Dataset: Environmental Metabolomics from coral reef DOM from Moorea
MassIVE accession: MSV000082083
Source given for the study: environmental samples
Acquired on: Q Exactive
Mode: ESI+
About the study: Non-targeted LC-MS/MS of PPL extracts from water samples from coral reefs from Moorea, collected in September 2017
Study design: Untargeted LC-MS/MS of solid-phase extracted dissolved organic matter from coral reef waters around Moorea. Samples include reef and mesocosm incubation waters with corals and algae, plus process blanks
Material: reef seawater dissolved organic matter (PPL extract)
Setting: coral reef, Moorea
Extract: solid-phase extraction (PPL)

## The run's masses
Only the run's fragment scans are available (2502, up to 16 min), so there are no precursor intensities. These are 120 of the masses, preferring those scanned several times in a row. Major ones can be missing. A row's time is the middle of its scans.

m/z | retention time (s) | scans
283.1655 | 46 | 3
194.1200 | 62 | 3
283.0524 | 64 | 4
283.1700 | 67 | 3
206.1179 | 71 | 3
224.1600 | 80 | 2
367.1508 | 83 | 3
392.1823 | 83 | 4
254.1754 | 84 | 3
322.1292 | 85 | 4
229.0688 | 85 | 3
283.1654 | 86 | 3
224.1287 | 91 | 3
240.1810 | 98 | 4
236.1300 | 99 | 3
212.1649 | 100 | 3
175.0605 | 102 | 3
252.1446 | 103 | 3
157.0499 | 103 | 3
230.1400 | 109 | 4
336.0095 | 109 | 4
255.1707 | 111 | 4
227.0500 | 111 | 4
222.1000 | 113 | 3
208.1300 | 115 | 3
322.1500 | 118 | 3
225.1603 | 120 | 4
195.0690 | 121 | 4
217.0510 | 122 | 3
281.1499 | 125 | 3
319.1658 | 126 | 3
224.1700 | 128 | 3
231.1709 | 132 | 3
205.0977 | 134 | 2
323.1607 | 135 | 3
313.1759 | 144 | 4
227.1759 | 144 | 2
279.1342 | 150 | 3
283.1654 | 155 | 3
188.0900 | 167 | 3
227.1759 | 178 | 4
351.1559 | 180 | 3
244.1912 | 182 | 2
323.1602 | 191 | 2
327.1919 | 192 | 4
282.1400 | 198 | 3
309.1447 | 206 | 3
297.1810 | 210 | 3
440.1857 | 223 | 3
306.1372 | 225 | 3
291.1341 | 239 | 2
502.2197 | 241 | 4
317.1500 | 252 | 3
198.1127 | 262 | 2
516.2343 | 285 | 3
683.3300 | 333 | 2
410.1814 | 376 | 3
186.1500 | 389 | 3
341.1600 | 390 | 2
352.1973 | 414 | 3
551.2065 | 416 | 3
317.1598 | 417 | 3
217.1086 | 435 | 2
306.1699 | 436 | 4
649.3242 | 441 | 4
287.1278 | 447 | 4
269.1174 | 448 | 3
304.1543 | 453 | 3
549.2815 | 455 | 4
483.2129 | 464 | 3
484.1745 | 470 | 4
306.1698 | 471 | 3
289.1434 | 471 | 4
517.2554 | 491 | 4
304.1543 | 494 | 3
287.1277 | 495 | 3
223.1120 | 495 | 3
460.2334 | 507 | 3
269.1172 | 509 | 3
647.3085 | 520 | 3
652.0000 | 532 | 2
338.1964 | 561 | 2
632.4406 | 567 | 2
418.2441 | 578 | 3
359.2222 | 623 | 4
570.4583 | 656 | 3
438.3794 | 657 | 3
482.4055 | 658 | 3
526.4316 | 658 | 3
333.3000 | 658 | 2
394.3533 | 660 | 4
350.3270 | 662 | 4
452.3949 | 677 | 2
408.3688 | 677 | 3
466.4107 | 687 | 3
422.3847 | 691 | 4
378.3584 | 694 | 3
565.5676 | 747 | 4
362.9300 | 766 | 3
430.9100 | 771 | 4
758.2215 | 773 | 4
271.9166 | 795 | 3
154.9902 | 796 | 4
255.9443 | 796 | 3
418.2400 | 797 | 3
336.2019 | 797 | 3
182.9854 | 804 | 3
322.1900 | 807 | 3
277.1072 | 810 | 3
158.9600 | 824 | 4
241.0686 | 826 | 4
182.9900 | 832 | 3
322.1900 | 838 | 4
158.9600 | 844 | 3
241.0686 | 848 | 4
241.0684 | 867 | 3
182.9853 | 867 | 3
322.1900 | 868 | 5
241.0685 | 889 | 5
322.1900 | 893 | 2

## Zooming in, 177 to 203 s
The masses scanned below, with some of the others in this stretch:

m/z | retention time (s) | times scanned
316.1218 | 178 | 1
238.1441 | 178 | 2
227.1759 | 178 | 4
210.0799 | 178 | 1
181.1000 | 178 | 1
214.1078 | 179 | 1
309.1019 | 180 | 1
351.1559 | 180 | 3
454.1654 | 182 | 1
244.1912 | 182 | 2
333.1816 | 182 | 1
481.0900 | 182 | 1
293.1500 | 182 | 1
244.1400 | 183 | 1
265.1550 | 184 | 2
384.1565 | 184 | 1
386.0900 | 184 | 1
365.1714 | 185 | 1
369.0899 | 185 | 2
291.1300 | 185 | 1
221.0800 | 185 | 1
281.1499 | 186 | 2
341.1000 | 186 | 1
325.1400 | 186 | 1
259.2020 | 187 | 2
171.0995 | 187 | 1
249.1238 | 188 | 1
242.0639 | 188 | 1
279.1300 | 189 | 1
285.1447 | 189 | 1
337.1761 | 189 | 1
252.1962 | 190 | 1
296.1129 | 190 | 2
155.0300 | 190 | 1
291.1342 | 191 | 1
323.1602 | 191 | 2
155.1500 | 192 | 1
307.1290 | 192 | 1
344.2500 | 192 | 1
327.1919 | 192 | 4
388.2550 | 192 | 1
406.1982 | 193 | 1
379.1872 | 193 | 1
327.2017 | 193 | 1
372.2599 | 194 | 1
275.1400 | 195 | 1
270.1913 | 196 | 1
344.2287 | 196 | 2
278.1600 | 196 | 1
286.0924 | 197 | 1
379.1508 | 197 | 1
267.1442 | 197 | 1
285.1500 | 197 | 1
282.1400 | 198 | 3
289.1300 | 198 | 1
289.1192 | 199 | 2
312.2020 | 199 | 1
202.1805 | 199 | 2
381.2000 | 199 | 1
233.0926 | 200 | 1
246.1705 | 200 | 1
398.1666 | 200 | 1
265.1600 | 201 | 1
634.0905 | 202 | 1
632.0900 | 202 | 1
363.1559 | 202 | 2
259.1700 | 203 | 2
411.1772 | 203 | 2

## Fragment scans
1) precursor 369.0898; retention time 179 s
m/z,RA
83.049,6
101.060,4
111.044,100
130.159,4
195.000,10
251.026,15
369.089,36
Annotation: Small ions: 111.044 C6H7O2+, 83.049 C5H7O+.

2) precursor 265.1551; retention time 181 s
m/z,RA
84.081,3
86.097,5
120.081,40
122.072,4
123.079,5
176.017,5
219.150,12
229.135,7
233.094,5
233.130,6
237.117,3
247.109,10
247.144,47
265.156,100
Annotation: C14H21N2O3+; most likely C14H20N2O3 as [M+H]+. No structure assigned. Class: Carboxylic acids and derivatives.

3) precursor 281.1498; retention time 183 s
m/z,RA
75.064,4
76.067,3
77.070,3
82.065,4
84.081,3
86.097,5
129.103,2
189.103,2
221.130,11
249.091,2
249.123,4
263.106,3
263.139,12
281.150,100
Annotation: Composition C14H21N2O4+; not identified further.
Chance of each structure for C14H20N2O4 [M+H]+:
  CC(=O)C(C=NCCN=CC(C(C)=O)=C(C)O)=C(C)O (0.19)
  other (0.81)

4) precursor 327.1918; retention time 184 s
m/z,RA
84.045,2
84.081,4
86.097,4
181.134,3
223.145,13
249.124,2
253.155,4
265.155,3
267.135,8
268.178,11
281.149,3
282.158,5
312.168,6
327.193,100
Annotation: Tentative composition C16H27N2O5+.

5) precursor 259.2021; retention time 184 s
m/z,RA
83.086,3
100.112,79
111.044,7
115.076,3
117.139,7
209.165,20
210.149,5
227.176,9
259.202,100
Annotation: C13H27N2O3+; most likely C13H26N2O3 as [M+H]+. No structure assigned. Class: Fatty Acyls.
Chance of each structure for C13H26N2O3 [M+H]+:
  methyl 6-(6-aminohexylamino)-6-oxohexanoate, COC(=O)CCCCC(=O)NCCCCCCN (0.45)
  7-(6-aminohexylamino)-7-oxoheptanoic acid, NCCCCCCNC(=O)CCCCCC(=O)O (0.18)
  other (0.37)

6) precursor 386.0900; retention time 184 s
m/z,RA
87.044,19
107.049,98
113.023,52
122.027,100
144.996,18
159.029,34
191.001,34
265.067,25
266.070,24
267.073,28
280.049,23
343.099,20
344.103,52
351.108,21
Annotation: Small ions: 159.029 C6H7O5+, 113.023 C5H5O3+, 107.049 C7H7O+, 87.044 C4H7O2+.

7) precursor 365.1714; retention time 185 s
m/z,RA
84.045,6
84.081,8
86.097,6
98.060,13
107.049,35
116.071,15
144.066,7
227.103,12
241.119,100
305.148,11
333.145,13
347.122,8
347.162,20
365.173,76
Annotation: Tentative formulas, best first: C18H25N2O6+ 0.90. The first would be C18H24N2O6 as [M+H]+. Precursor loses H2O to 347.162, CH4O to 333.145. Small ions: 144.066 C6H10NO3+, 116.071 C5H10NO2+, 107.049 C7H7O+, 98.060 C5H8NO+, 84.081 C5H10N+.

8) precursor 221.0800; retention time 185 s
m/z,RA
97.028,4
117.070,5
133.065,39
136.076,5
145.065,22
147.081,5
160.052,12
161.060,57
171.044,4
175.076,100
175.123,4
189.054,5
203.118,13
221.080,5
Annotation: Precursor loses CH2O2 to 175.076, C2H4O2 to 161.060. Small ions: 117.070 C9H9+.

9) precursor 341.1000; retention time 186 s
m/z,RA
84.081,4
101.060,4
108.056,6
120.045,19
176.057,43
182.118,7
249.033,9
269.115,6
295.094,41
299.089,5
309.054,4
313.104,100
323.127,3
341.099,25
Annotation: [M+H]+ of C15H12N6O4; best candidate, uncertain: Nc1nc2ncc(CN(C=O)c3ccc(C(=O)O)cc3)nc2c(=O)[nH]1.
Chance of each structure for C15H12N6O4 [M+H]+:
  Nc1nc2ncc(CN(C=O)c3ccc(C(=O)O)cc3)nc2c(=O)[nH]1 (0.53)
  Nc1nc2ncc(CNc3ccc(C(=O)C(=O)O)cc3)nc2c(=O)[nH]1 (0.05)
  other (0.42)

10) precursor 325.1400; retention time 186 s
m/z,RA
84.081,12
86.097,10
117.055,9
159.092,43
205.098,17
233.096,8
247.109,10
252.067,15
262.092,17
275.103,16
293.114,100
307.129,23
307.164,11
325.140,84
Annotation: Tentative composition C15H21N2O6+.

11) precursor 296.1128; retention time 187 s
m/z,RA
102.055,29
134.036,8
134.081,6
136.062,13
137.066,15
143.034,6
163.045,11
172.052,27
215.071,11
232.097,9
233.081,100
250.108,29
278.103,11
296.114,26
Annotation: C14H18NO6+; most likely C14H17NO6 as [M+H]+. No structure assigned.

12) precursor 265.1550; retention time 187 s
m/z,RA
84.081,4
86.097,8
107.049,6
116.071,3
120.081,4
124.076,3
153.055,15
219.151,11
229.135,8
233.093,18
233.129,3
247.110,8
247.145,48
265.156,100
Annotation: Composition C14H21N2O3+; not identified further.

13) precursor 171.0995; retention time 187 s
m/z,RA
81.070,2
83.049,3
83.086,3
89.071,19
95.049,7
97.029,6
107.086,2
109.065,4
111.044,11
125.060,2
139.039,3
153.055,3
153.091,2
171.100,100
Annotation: Composition C7H16NaO3+; not identified further. Another ion of the same compound would help confirm this.

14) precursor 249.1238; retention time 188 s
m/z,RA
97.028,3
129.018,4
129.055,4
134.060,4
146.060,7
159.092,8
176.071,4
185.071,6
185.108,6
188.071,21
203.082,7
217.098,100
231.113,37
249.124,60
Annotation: Composition C13H17N2O3+; not identified further.

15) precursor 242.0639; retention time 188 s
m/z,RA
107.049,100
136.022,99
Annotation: Tentatively 4-(1,3-benzothiazol-3-ium-3-ylmethyl)phenol, Oc1ccc(C[n+]2csc3ccccc32)cc1 or a related isomer (C14H12NOS, [M]+).
Chance of each structure for C14H12NOS [M]+:
  4-(1,3-benzothiazol-3-ium-3-ylmethyl)phenol, Oc1ccc(C[n+]2csc3ccccc32)cc1 (0.39)
  Oc1ccccc1C[n+]1csc2ccccc21 (in silico) (0.04)
  other (0.57)

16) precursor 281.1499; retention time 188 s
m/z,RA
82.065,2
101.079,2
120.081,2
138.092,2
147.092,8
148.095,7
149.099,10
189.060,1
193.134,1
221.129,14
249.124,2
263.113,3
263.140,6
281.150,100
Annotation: C14H21N2O4+; most likely C14H20N2O4 as [M+H]+. No structure assigned.

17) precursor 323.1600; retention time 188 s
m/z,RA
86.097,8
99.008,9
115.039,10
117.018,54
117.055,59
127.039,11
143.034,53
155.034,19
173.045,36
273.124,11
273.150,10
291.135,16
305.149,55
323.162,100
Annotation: Tentative composition C16H23N2O5+. This scan alone may not settle the call.

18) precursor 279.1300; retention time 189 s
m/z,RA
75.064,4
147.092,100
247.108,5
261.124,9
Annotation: Tentative formulas, best first: C9H19N4O6+ 0.40.

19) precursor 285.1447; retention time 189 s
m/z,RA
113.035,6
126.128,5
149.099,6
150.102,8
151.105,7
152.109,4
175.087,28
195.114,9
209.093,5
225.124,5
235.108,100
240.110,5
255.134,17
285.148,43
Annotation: C13H21N2O5+; most likely C13H20N2O5 as [M+H]+. No structure assigned.

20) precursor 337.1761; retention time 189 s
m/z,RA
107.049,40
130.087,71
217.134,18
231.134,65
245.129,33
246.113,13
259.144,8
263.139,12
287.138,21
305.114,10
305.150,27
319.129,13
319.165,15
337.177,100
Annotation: C17H25N2O5+; most likely C17H24N2O5 as [M+H]+. No structure assigned.

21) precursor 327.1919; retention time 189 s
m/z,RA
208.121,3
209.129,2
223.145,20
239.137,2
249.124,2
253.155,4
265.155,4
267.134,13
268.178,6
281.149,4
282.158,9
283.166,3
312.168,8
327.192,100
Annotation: Tentative composition C16H27N2O5+.

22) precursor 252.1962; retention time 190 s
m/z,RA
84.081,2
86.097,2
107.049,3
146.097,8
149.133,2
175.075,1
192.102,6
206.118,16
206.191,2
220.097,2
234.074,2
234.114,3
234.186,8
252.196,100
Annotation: Tentative composition C15H26NO2+.

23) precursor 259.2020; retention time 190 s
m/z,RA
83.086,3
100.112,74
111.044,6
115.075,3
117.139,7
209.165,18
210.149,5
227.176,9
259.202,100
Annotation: C13H27N2O3+; most likely C13H26N2O3 as [M+H]+. No structure assigned. Class: Fatty Acyls.
Chance of each structure for C13H26N2O3 [M+H]+:
  methyl 6-(6-aminohexylamino)-6-oxohexanoate, COC(=O)CCCCC(=O)NCCCCCCN (0.45)
  7-(6-aminohexylamino)-7-oxoheptanoic acid, NCCCCCCNC(=O)CCCCCC(=O)O (0.18)
  other (0.37)

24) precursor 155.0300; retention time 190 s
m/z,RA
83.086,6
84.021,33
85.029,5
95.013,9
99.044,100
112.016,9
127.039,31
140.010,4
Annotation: Small ions: 99.044 C5H7O2+.

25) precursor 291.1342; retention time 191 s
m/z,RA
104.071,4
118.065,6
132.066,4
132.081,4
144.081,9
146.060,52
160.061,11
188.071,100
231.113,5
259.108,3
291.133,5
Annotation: Composition C15H19N2O4+; not identified further.

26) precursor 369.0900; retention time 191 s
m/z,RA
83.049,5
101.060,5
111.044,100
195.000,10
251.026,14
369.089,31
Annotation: Small ions: 111.044 C6H7O2+, 101.060 C5H9O2+, 83.049 C5H7O+.

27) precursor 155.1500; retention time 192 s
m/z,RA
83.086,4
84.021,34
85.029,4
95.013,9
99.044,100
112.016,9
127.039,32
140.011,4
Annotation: Unassigned.

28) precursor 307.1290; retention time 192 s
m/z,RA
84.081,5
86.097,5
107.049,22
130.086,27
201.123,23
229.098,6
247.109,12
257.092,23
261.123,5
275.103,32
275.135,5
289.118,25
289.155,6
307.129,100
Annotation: C15H19N2O5+; most likely C15H18N2O5 as [M+H]+. No structure assigned.
Chance of each structure for C15H18N2O5 [M+H]+:
  O=C(O)CCC(NCCc1c[nH]c2ccc(O)cc12)C(=O)O (in silico) (0.12)
  O=CN1CCCC1C(=O)NC(Cc1ccc(O)cc1)C(=O)O (in silico) (0.03)
  other (0.85)

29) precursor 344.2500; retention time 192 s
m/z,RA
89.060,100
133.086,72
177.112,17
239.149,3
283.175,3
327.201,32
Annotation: Small ions: 133.086 C6H13O3+, 89.060 C4H9O2+.

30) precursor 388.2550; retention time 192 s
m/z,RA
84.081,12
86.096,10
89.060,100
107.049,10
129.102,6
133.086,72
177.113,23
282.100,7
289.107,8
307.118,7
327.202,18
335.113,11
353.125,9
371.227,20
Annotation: [M+NH4]+ of C16H34O9, probably Octaethylene glycol, OCCOCCOCCOCCOCCOCCOCCOCCO. Class: Organooxygen compounds.
Chance of each structure for C16H34O9 [M+NH4]+:
  Octaethylene glycol, OCCOCCOCCOCCOCCOCCOCCOCCO (0.84)
  other (0.16)

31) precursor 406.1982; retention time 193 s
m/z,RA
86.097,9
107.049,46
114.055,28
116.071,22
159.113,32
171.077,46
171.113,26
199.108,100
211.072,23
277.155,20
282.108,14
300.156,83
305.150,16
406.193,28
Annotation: Tentative formulas, best first: C20H28N3O6+ 0.22. Precursor loses C5H7NO3 to 277.155. Small ions: 171.113 C8H15N2O2+, 171.077 C7H11N2O3+, 159.113 C7H15N2O2+, 114.055 C5H8NO2+, 107.049 C7H7O+.

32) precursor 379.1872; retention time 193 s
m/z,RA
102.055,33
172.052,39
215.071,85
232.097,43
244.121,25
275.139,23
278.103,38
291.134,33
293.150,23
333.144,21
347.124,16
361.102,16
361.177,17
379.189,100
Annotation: Probably not a sample metabolite as such: calcium adduct ion, CaC13H31N4O6+.

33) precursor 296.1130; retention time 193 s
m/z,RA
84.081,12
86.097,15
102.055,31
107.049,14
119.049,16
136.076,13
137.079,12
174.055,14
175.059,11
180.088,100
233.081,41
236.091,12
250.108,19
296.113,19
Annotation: Composition C14H18NO6+; not identified further.

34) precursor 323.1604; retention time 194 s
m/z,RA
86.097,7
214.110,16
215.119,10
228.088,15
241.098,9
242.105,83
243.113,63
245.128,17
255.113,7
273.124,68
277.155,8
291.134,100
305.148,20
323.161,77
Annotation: Tentative composition C16H23N2O5+.

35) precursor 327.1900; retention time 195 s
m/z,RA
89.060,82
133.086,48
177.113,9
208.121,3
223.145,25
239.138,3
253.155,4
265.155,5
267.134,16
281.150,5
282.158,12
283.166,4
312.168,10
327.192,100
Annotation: Small ions: 133.086 C6H13O3+, 89.060 C4H9O2+.

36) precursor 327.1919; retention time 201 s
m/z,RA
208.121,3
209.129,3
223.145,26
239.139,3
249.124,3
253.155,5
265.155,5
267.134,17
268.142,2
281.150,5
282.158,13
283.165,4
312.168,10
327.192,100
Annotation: Tentative composition C16H27N2O5+.

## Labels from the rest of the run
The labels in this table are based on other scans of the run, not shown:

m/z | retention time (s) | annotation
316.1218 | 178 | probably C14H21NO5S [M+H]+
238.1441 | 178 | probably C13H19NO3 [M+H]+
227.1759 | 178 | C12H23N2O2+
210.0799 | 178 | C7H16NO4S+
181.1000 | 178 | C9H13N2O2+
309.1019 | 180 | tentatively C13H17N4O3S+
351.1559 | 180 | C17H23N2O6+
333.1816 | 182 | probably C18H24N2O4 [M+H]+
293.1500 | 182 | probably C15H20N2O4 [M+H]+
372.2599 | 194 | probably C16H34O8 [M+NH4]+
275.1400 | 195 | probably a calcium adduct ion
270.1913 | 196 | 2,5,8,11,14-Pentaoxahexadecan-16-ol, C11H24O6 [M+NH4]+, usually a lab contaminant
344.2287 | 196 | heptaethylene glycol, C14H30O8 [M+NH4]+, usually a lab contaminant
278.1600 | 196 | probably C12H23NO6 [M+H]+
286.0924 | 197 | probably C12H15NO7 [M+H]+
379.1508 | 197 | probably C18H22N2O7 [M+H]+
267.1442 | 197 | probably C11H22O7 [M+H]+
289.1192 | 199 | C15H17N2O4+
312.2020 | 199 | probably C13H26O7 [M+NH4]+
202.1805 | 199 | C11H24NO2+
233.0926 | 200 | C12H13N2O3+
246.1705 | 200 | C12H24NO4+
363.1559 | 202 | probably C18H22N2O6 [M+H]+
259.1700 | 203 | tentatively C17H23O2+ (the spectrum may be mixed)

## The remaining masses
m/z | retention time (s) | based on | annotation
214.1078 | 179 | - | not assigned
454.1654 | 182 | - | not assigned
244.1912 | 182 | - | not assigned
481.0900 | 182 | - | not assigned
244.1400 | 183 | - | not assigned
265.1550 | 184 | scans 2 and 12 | probably C14H20N2O3 [M+H]+
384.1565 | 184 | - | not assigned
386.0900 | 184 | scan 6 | not assigned
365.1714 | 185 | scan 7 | not assigned
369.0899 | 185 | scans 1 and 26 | not assigned
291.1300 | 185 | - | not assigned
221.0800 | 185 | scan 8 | not assigned
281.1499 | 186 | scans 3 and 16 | probably C14H20N2O4 [M+H]+
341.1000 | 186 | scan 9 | tentatively Nc1nc2ncc(CN(C=O)c3ccc(C(=O)O)cc3)nc2c(=O)[nH]1, C15H12N6O4 [M+H]+
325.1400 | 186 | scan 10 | tentatively C15H21N2O6+
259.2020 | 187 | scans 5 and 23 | probably C13H26N2O3 [M+H]+
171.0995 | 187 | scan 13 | probably C7H16NaO3+
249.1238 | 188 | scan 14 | C13H17N2O3+
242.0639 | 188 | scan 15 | tentatively 4-(1,3-benzothiazol-3-ium-3-ylmethyl)phenol or an isomer, C14H12NOS [M]+
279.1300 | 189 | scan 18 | not assigned
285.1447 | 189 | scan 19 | probably C13H20N2O5 [M+H]+
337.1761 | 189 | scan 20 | probably C17H24N2O5 [M+H]+
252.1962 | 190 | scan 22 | tentatively C15H26NO2+
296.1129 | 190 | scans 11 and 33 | probably C14H17NO6 [M+H]+
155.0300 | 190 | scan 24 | not assigned
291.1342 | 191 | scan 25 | C15H19N2O4+
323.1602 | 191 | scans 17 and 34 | tentatively C16H23N2O5+
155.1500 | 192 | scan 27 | not assigned
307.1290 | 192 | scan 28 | probably C15H18N2O5 [M+H]+
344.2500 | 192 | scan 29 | not assigned
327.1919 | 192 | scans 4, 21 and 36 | tentatively C16H27N2O5+
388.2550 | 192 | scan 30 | likely Octaethylene glycol, C16H34O9 [M+NH4]+, usually a lab contaminant
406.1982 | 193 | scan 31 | not assigned
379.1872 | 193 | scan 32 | probably a calcium adduct ion
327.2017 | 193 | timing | probably [M+H]+ of the molecule that gives 344.2287 (heptaethylene glycol), usually a lab contaminant
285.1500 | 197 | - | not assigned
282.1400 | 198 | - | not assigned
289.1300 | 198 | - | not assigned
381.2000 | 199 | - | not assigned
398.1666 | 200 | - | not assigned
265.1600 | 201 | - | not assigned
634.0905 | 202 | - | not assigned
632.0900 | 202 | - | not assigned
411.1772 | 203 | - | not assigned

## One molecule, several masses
- At 196 s, 2 masses probably come from one molecule, heptaethylene glycol (C14H30O8), usually a lab contaminant: 344.2287 [M+NH4]+ and 327.2017 [M+H]+.